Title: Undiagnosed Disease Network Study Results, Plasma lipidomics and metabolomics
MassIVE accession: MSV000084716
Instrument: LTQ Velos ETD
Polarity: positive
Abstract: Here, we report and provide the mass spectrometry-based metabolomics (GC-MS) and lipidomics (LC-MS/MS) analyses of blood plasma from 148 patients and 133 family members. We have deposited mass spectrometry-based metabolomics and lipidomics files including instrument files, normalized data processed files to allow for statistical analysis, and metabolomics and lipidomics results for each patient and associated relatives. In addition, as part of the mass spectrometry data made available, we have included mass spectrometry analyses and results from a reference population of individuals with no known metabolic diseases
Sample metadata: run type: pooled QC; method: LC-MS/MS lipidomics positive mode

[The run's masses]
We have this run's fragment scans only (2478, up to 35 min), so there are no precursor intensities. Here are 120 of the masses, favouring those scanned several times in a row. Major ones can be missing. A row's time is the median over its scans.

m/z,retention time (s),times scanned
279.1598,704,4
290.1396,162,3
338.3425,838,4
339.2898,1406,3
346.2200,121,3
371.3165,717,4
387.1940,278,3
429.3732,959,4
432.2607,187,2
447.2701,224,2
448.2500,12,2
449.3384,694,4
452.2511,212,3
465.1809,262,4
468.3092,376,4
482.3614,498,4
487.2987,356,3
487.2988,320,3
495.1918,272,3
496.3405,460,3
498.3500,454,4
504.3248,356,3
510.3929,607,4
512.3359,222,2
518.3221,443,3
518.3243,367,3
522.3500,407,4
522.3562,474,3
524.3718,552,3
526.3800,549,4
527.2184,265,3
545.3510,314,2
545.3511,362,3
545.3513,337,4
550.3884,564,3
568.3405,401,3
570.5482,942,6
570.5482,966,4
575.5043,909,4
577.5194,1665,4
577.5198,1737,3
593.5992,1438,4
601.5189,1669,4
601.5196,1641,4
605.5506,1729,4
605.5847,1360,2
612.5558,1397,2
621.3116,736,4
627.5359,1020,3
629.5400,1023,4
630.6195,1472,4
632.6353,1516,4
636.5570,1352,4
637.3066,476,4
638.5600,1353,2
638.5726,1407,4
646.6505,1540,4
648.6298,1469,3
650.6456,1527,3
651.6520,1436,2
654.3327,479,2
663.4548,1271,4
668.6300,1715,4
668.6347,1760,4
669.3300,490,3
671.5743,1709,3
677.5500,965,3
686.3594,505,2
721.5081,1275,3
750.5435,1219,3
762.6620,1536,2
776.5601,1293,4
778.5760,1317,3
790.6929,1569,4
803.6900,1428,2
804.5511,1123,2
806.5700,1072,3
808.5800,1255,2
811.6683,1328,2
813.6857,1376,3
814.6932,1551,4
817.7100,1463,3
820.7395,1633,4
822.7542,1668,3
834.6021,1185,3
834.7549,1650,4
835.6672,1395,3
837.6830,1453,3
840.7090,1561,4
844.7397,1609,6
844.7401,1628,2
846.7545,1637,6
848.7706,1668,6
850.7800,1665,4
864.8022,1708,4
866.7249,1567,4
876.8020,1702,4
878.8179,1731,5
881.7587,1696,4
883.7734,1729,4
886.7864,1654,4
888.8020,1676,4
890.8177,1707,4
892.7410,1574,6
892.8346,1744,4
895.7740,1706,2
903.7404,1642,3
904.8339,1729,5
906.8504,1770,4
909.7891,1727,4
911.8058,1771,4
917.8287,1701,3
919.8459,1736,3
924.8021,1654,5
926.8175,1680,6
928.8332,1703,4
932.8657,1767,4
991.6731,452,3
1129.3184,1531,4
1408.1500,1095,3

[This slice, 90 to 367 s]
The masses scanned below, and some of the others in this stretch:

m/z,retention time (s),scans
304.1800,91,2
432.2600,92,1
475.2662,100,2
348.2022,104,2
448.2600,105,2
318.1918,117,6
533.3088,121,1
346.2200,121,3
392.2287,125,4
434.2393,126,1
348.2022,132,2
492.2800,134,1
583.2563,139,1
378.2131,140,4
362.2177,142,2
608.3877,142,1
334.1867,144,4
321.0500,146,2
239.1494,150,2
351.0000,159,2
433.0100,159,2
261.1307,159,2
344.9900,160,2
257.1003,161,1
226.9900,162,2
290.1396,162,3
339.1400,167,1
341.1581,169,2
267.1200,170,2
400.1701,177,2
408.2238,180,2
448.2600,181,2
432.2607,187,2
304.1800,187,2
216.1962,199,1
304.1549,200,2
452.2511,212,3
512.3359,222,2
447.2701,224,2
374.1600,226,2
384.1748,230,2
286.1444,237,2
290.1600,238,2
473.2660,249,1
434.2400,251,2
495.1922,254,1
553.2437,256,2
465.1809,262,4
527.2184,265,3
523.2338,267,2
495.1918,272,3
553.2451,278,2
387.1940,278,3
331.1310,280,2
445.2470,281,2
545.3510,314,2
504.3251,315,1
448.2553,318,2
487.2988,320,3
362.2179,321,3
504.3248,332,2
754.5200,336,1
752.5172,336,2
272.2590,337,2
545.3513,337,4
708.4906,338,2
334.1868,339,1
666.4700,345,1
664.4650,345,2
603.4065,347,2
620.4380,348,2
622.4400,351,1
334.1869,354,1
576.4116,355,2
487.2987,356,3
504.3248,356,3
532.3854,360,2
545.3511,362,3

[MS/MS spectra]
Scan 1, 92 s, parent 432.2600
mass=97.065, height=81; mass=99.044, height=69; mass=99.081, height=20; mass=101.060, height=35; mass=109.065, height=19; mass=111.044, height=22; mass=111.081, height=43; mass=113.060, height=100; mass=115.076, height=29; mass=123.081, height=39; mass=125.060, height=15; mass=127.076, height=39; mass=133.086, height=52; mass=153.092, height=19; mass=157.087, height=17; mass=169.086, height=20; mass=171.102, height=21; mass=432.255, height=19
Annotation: C21H38NO8+; most likely C21H34O8 as [M+NH4]+. No structure assigned. A better scan would help confirm this. Confidence 0.74.
Peak assignments: m/z 432.255 C21H38NO8+ (precursor); m/z 171.102 C9H15O3+; m/z 169.086 C9H13O3+; m/z 157.087 C8H13O3+; m/z 153.092 C9H13O2+; m/z 133.086 C6H13O3+; m/z 127.076 C7H11O2+; m/z 125.060 C7H9O2+; m/z 123.081 C8H11O+; m/z 115.076 C6H11O2+; m/z 113.060 C6H9O2+; m/z 111.081 C7H11O+; m/z 111.044 C6H7O2+; m/z 109.065 C7H9O+; m/z 101.060 C5H9O2+; m/z 99.081 C6H11O+; m/z 99.044 C5H7O2+; m/z 97.065 C6H9O+

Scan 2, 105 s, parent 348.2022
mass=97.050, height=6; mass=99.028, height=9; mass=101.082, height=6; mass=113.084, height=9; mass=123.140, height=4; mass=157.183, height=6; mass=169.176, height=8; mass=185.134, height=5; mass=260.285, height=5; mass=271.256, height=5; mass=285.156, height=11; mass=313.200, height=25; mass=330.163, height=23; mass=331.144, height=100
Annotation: Tentative composition C16H30NO7+. A better scan would help confirm this. Some main peaks are unassigned, so the spectrum may be mixed.

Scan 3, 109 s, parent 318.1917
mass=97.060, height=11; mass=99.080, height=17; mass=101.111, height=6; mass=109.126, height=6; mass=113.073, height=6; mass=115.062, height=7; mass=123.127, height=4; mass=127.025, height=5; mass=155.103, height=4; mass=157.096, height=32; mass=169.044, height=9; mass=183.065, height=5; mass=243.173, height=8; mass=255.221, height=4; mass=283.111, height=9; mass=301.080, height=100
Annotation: Ion formula C15H28NO6+; adduct and structure open. A better scan would help confirm this. Some main peaks are unassigned, so the spectrum may be mixed.

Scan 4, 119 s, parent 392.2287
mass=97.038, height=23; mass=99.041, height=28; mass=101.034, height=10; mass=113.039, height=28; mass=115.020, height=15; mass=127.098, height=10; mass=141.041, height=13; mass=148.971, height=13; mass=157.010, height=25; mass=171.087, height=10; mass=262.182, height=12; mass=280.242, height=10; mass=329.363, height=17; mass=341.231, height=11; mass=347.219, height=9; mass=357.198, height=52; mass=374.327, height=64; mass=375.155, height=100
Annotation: Fragments with one fitting formula: 171.087 C6H11N4O2+, 127.098 C5H11N4+, 113.039 C9H5+.

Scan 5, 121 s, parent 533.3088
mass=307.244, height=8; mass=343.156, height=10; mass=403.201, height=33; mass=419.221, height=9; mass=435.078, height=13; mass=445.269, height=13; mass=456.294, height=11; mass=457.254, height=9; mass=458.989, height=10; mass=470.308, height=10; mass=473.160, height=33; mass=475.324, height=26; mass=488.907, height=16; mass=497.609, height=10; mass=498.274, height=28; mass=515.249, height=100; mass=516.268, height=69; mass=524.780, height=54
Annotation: Tentative composition C28H46NaO8+. A better scan would help confirm this. Some main peaks are unassigned, so the spectrum may be mixed.

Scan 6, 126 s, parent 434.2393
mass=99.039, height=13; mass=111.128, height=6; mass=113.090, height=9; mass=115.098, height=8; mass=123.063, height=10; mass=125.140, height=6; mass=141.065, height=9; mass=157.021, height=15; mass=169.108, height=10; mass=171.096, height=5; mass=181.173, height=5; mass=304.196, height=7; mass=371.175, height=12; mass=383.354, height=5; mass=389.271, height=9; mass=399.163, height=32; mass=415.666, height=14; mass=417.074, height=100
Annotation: Tentative composition C20H36NO9+. A better scan would help confirm this. Some main peaks are unassigned, so the spectrum may be mixed.

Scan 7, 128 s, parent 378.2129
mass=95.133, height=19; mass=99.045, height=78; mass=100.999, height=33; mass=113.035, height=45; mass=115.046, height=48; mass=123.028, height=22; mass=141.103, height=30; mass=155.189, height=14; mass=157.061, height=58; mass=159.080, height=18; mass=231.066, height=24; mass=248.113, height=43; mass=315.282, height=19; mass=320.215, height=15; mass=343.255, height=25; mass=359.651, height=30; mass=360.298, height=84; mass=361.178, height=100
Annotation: Fragments with one fitting formula: 157.061 C6H9N2O3+, 141.103 C7H13N2O+, 113.035 C4H5N2O2+.

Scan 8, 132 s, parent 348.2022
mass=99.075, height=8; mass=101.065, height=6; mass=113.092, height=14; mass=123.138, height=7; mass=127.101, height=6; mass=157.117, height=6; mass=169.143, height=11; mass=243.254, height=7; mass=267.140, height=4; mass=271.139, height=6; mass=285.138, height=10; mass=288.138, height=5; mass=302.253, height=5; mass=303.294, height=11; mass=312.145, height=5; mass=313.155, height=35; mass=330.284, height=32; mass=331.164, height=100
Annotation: Tentative composition C16H30NO7+. A better scan would help confirm this.

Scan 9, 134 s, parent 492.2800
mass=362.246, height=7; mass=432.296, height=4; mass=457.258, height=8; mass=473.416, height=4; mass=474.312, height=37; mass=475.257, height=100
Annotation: Ion formula C23H42NO10+; adduct and structure open. A better scan would help confirm this.

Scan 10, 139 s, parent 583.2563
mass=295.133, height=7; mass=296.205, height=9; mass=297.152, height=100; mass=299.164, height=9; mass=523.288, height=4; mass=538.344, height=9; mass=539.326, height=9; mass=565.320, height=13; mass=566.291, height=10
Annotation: Tentative composition C33H35N4O6+. A better scan would help confirm this. Confidence 0.88.
Peak assignments: m/z 297.152 C22H19N+•; m/z 295.133 C19H19O3+

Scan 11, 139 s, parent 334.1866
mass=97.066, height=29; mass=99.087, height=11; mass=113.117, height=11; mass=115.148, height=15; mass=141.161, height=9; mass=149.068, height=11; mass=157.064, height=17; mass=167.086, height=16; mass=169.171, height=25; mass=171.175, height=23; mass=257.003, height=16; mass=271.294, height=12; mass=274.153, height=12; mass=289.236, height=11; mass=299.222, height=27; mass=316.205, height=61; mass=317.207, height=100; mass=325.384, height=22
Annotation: Ion formula C15H28NO7+; adduct and structure open. A better scan would help confirm this. Some main peaks are unassigned, so the spectrum may be mixed.

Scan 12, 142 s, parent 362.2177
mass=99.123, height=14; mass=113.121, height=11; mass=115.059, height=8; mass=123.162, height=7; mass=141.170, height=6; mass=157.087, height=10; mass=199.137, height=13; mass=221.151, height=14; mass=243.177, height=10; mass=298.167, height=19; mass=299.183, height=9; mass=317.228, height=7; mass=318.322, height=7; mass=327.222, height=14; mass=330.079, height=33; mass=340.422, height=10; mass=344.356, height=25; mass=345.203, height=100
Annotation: Ion formula C17H32NO7+; adduct and structure open. A better scan would help confirm this. Some main peaks are unassigned, so the spectrum may be mixed.

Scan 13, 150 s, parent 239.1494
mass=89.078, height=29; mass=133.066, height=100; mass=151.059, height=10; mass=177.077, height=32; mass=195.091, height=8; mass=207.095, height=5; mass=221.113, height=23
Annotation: Ion formula C10H23O6+; adduct and structure open. A better scan would help confirm this. Some main peaks are unassigned, so the spectrum may be mixed.

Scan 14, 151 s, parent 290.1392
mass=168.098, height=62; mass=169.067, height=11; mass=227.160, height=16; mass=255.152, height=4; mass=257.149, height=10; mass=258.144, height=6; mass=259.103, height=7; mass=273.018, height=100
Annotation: Tentative composition C16H20NO4+. Some main peaks are unassigned, so the spectrum may be mixed.

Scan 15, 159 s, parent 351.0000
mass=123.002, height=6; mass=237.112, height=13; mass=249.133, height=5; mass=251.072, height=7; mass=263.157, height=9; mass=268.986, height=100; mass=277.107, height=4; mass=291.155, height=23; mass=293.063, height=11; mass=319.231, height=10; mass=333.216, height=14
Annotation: Likely salt cluster ion: C8H12O8Na5+. A better scan would help confirm this. Confidence 0.83.

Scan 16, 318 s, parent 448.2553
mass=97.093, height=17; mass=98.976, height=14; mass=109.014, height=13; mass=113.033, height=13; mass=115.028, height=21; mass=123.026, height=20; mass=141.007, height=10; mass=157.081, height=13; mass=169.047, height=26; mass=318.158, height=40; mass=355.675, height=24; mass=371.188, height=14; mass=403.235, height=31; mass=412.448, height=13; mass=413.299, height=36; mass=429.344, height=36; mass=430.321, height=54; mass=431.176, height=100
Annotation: Losses from the precursor: CH3NO to 403.235.

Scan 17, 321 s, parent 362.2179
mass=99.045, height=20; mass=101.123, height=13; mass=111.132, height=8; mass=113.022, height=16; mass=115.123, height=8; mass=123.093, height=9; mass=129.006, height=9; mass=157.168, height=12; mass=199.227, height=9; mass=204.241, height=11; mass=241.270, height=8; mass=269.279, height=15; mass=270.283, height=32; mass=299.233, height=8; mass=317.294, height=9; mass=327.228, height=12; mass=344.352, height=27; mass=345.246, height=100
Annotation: Ion formula C17H32NO7+; adduct and structure open. A better scan would help confirm this. Some main peaks are unassigned, so the spectrum may be mixed.

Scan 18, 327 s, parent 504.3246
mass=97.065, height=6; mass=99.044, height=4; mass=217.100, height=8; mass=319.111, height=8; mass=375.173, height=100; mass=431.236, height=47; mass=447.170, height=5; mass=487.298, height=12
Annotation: Tentative composition C29H47NO4P+. Confidence 0.59.
Peak assignments: m/z 487.298 C29H44O4P+ (NH3 lost); m/z 431.236 C25H36O4P+ (C4H11N lost); m/z 375.173 C21H28O4P+; m/z 319.111 C17H20O4P+; m/z 217.100 C10H18O3P+; m/z 97.065 C6H9O+
Chance of each structure for C29H43O4P [M+NH4]+: CC(C)(C)c1cc2c(c(C(C)(C)C)c1)OP(=O)(O)Oc1c(cc(C(C)(C)C)cc1C(C)(C)C)C2 (47%); none of these (53%)

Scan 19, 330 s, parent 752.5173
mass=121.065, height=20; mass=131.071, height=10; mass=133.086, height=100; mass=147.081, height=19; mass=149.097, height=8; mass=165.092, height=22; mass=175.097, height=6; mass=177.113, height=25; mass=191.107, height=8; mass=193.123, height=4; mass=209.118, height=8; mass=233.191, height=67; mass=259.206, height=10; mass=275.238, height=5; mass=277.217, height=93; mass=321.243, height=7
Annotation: Tentatively CC(C)(C)CC(C)(C)c1ccc(OCCOCCOCCOCCOCCOCCOCCOCCOCCOCCOCCOCCO)cc1 or a related isomer (C38H70O13, [M+NH4]+). Confidence 0.51.
Peak assignments: m/z 321.243 C20H33O3+; m/z 277.217 C18H29O2+; m/z 275.238 C19H31O+; m/z 259.206 C18H27O+; m/z 233.191 C16H25O+; m/z 209.118 C12H17O3+; m/z 193.123 C12H17O2+; m/z 191.107 C12H15O2+; m/z 177.113 C8H17O4+; m/z 175.097 C8H15O4+; m/z 165.092 C10H13O2+; m/z 149.097 C10H13O+; m/z 147.081 C10H11O+; m/z 133.086 C6H13O3+; m/z 131.071 C6H11O3+; m/z 121.065 C8H9O+
Chance of each structure for C38H70O13 [M+NH4]+: CC(C)(C)CC(C)(C)c1ccc(OCCOCCOCCOCCOCCOCCOCCOCCOCCOCCOCCOCCO)cc1 (42%); CCCCCCCCc1ccc(OCCOCCOCCOCCOCCOCCOCCOCCOCCOCCOCCOCCO)cc1 (17%); none of these (41%)

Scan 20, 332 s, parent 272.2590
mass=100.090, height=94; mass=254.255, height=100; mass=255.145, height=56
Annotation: Tentative composition C16H34NO2+.

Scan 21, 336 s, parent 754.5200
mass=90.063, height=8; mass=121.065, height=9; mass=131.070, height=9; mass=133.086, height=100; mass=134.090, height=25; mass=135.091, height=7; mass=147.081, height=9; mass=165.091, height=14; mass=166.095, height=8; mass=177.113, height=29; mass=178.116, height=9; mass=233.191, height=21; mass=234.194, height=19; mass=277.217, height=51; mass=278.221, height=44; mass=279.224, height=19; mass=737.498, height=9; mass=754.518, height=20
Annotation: Fragments with one fitting formula: 133.086 C6H13O3+, 121.065 C8H9O+.

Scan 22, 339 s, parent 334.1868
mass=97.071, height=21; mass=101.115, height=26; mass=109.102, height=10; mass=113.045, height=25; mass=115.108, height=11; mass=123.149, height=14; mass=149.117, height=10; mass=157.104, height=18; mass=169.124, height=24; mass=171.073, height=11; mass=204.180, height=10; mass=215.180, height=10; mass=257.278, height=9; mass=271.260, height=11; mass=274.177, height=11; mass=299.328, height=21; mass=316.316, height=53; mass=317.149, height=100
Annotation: Ion formula C15H28NO7+; adduct and structure open. A better scan would help confirm this.

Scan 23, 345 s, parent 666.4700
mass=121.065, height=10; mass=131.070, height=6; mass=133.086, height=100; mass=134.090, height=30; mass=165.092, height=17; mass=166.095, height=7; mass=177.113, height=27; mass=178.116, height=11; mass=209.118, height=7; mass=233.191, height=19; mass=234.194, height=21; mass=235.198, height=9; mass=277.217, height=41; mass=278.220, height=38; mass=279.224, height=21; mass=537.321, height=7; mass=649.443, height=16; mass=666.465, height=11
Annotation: C34H66NO11+; most likely C34H62O11 as [M+NH4]+. No structure assigned. What was isolated is the M+2 isotope of that ion. Confidence 0.80.

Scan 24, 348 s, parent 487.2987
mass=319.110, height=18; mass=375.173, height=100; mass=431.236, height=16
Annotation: Tentatively CC(C)(C)c1cc2c(c(C(C)(C)C)c1)OP(=O)(O)Oc1c(cc(C(C)(C)C)cc1C(C)(C)C)C2 (C29H43O4P, [M+H]+). Confidence 0.54. Class: Organic phosphoric acids and derivatives.
Peak assignments: m/z 431.236 C25H36O4P+ (C4H8 lost); m/z 375.173 C21H28O4P+; m/z 319.110 C17H20O4P+
Chance of each structure for C29H43O4P [M+H]+: CC(C)(C)c1cc2c(c(C(C)(C)C)c1)OP(=O)(O)Oc1c(cc(C(C)(C)C)cc1C(C)(C)C)C2 (54%); CC(C)(C)c1ccc2c(C(C)(C)C)c1Cc1c(C(C)(C)C)ccc(c1C(C)(C)C)OP(=O)(O)O2 (4%); COP1(=O)Oc2c(cc(C(C)(C)C)cc2C(C)(C)C)-c2cc(C(C)(C)C)cc(C(C)(C)C)c2O1 (4%); CC(C)(C)c1cc2c(c(C(C)(C)C)c1)Cc1c(cc(C(C)(C)C)cc1C(C)(C)C)OP(=O)(O)O2 (4%); none of these (34%)

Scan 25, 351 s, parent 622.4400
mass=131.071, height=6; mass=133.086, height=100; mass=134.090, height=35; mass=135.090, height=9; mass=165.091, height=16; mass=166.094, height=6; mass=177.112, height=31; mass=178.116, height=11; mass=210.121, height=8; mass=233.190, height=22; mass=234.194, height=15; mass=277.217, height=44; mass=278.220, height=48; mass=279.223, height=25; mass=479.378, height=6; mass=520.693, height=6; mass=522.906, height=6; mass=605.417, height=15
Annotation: Fragments with one fitting formula: 133.086 C6H13O3+, 131.071 C6H11O3+.

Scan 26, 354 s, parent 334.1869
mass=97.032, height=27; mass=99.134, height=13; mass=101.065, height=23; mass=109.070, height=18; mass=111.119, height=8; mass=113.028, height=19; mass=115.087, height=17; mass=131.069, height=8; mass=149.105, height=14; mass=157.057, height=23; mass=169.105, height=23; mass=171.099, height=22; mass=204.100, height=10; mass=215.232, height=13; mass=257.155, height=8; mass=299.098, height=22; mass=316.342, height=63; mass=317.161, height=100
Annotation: Ion formula C15H28NO7+; adduct and structure open. A better scan would help confirm this.

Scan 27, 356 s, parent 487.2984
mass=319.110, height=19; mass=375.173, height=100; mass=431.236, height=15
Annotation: Tentatively CC(C)(C)c1cc2c(c(C(C)(C)C)c1)OP(=O)(O)Oc1c(cc(C(C)(C)C)cc1C(C)(C)C)C2 (C29H43O4P, [M+H]+). Confidence 0.54. Class: Organic phosphoric acids and derivatives.
Peak assignments: m/z 431.236 C25H36O4P+ (C4H8 lost); m/z 375.173 C21H28O4P+; m/z 319.110 C17H20O4P+
Chance of each structure for C29H43O4P [M+H]+: CC(C)(C)c1cc2c(c(C(C)(C)C)c1)OP(=O)(O)Oc1c(cc(C(C)(C)C)cc1C(C)(C)C)C2 (54%); CC(C)(C)c1ccc2c(C(C)(C)C)c1Cc1c(C(C)(C)C)ccc(c1C(C)(C)C)OP(=O)(O)O2 (4%); COP1(=O)Oc2c(cc(C(C)(C)C)cc2C(C)(C)C)-c2cc(C(C)(C)C)cc(C(C)(C)C)c2O1 (4%); CC(C)(C)c1cc2c(c(C(C)(C)C)c1)Cc1c(cc(C(C)(C)C)cc1C(C)(C)C)OP(=O)(O)O2 (4%); none of these (34%)

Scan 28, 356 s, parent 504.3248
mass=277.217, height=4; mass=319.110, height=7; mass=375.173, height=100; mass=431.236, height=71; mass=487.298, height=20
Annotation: Elutes with scan 24, and together they fit one molecule, C29H43O4P, as [M+H]+ there and [M+NH4]+ here. So this ion is probably C29H47NO4P+.
Peak assignments: m/z 487.298 C29H44O4P+ (NH3 lost); m/z 431.236 C25H36O4P+ (C4H11N lost); m/z 375.173 C21H28O4P+; m/z 319.110 C17H20O4P+
Chance of each structure for C29H43O4P [M+NH4]+: CC(C)(C)c1cc2c(c(C(C)(C)C)c1)OP(=O)(O)Oc1c(cc(C(C)(C)C)cc1C(C)(C)C)C2 (47%); none of these (53%)

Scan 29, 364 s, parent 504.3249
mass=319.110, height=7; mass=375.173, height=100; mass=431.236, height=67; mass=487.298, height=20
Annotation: This mass peaks at the same time as that of scan 24, and the two masses fit one molecule, C29H43O4P, as [M+H]+ there and [M+NH4]+ here. So this ion is probably C29H47NO4P+.
Peak assignments: m/z 487.298 C29H44O4P+ (NH3 lost); m/z 431.236 C25H36O4P+ (C4H11N lost); m/z 375.173 C21H28O4P+; m/z 319.110 C17H20O4P+
Chance of each structure for C29H43O4P [M+NH4]+: CC(C)(C)c1cc2c(c(C(C)(C)C)c1)OP(=O)(O)Oc1c(cc(C(C)(C)C)cc1C(C)(C)C)C2 (47%); none of these (53%)

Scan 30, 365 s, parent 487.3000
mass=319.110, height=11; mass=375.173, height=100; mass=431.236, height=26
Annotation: Tentatively CC(C)(C)c1cc2c(c(C(C)(C)C)c1)OP(=O)(O)Oc1c(cc(C(C)(C)C)cc1C(C)(C)C)C2 (C29H43O4P, [M+H]+). Confidence 0.52. Class: Organic phosphoric acids and derivatives.
Peak assignments: m/z 431.236 C25H36O4P+ (C4H8 lost); m/z 375.173 C21H28O4P+; m/z 319.110 C17H20O4P+
Chance of each structure for C29H43O4P [M+H]+: CC(C)(C)c1cc2c(c(C(C)(C)C)c1)OP(=O)(O)Oc1c(cc(C(C)(C)C)cc1C(C)(C)C)C2 (52%); CC(C)(C)c1ccc2c(C(C)(C)C)c1Cc1c(C(C)(C)C)ccc(c1C(C)(C)C)OP(=O)(O)O2 (4%); COP1(=O)Oc2c(cc(C(C)(C)C)cc2C(C)(C)C)-c2cc(C(C)(C)C)cc(C(C)(C)C)c2O1 (4%); CC(C)(C)c1cc2c(c(C(C)(C)C)c1)Cc1c(cc(C(C)(C)C)cc1C(C)(C)C)OP(=O)(O)O2 (4%); none of these (36%)

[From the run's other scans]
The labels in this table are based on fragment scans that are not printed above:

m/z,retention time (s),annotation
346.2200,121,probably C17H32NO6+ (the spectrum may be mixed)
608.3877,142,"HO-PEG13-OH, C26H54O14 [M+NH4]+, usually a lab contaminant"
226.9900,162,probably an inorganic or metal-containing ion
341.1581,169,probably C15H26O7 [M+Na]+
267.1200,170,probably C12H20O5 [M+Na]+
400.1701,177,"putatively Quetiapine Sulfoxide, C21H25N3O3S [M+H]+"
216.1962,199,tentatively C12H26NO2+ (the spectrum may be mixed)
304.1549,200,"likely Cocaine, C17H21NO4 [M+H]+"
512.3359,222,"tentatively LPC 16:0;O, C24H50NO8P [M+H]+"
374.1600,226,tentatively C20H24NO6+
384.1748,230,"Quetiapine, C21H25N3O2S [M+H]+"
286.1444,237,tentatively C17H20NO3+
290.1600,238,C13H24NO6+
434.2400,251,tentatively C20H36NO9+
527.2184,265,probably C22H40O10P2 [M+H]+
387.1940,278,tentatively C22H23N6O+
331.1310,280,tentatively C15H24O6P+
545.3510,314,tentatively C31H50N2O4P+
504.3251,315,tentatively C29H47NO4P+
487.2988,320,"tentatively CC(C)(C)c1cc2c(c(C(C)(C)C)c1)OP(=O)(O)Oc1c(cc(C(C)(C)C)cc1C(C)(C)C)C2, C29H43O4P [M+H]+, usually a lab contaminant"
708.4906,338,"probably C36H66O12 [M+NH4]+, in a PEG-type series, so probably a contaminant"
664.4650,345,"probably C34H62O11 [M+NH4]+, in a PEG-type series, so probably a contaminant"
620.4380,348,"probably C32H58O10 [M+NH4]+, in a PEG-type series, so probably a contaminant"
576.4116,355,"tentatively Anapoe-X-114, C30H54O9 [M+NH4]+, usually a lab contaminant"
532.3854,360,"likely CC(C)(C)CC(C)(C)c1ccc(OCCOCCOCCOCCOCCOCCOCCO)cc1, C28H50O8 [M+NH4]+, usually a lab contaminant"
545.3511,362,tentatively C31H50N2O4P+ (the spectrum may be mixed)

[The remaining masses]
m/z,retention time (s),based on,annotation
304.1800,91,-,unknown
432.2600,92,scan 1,probably C21H34O8 [M+NH4]+
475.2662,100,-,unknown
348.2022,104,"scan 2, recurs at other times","tentatively C16H30NO7+ (the spectrum may be mixed) (perhaps background, or a peak's tail)"
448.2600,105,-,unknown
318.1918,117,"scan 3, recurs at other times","probably C15H28NO6+ (the spectrum may be mixed) (perhaps background, or a peak's tail)"
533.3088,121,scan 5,tentatively C28H46NaO8+ (the spectrum may be mixed)
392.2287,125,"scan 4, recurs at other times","unknown (perhaps background, or a peak's tail)"
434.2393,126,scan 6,tentatively C20H36NO9+ (the spectrum may be mixed)
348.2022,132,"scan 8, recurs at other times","tentatively C16H30NO7+ (perhaps background, or a peak's tail)"
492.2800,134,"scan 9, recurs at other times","probably C23H42NO10+ (perhaps background, or a peak's tail)"
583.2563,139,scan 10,tentatively C33H35N4O6+
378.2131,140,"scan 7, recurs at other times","unknown (perhaps background, or a peak's tail)"
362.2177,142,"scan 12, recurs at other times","probably C17H32NO7+ (the spectrum may be mixed) (perhaps background, or a peak's tail)"
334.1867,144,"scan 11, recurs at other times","probably C15H28NO7+ (the spectrum may be mixed) (perhaps background, or a peak's tail)"
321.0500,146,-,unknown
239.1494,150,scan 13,probably C10H23O6+ (the spectrum may be mixed)
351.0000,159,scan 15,probably a salt cluster ion
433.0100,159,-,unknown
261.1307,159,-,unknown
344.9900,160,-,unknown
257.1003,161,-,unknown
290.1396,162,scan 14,tentatively C16H20NO4+ (the spectrum may be mixed)
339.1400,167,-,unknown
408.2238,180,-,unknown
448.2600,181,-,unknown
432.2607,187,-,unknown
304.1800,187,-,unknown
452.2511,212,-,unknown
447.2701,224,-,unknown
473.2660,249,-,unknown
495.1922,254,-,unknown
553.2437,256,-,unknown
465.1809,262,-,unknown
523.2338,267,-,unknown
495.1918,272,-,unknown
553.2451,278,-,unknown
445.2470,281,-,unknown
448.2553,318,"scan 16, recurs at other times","unknown (perhaps background, or a peak's tail)"
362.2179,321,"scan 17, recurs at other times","probably C17H32NO7+ (the spectrum may be mixed) (perhaps background, or a peak's tail)"
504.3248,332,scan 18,tentatively C29H47NO4P+
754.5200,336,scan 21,unknown
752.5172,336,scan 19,"tentatively CC(C)(C)CC(C)(C)c1ccc(OCCOCCOCCOCCOCCOCCOCCOCCOCCOCCOCCOCCO)cc1 or an isomer, C38H70O13 [M+NH4]+, usually a lab contaminant"
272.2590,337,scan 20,tentatively C16H34NO2+
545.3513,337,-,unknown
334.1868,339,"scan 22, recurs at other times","probably C15H28NO7+ (perhaps background, or a peak's tail)"
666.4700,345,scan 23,perhaps an isotope peak of C34H66NO11+
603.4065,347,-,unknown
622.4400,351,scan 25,unknown
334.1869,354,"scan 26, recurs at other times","probably C15H28NO7+ (perhaps background, or a peak's tail)"
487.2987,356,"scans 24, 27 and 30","tentatively CC(C)(C)c1cc2c(c(C(C)(C)C)c1)OP(=O)(O)Oc1c(cc(C(C)(C)C)cc1C(C)(C)C)C2, C29H43O4P [M+H]+, usually a lab contaminant"
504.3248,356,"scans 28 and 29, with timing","probably [M+NH4]+ of the molecule that gives 487.2987 (C29H43O4P), usually a lab contaminant"

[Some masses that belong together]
- At 356 s, 2 masses probably come from one molecule, tentatively CC(C)(C)c1cc2c(c(C(C)(C)C)c1)OP(=O)(O)Oc1c(cc(C(C)(C)C)cc1C(C)(C)C)C2 (C29H43O4P), usually a lab contaminant: 487.2987 [M+H]+ and 504.3248 [M+NH4]+.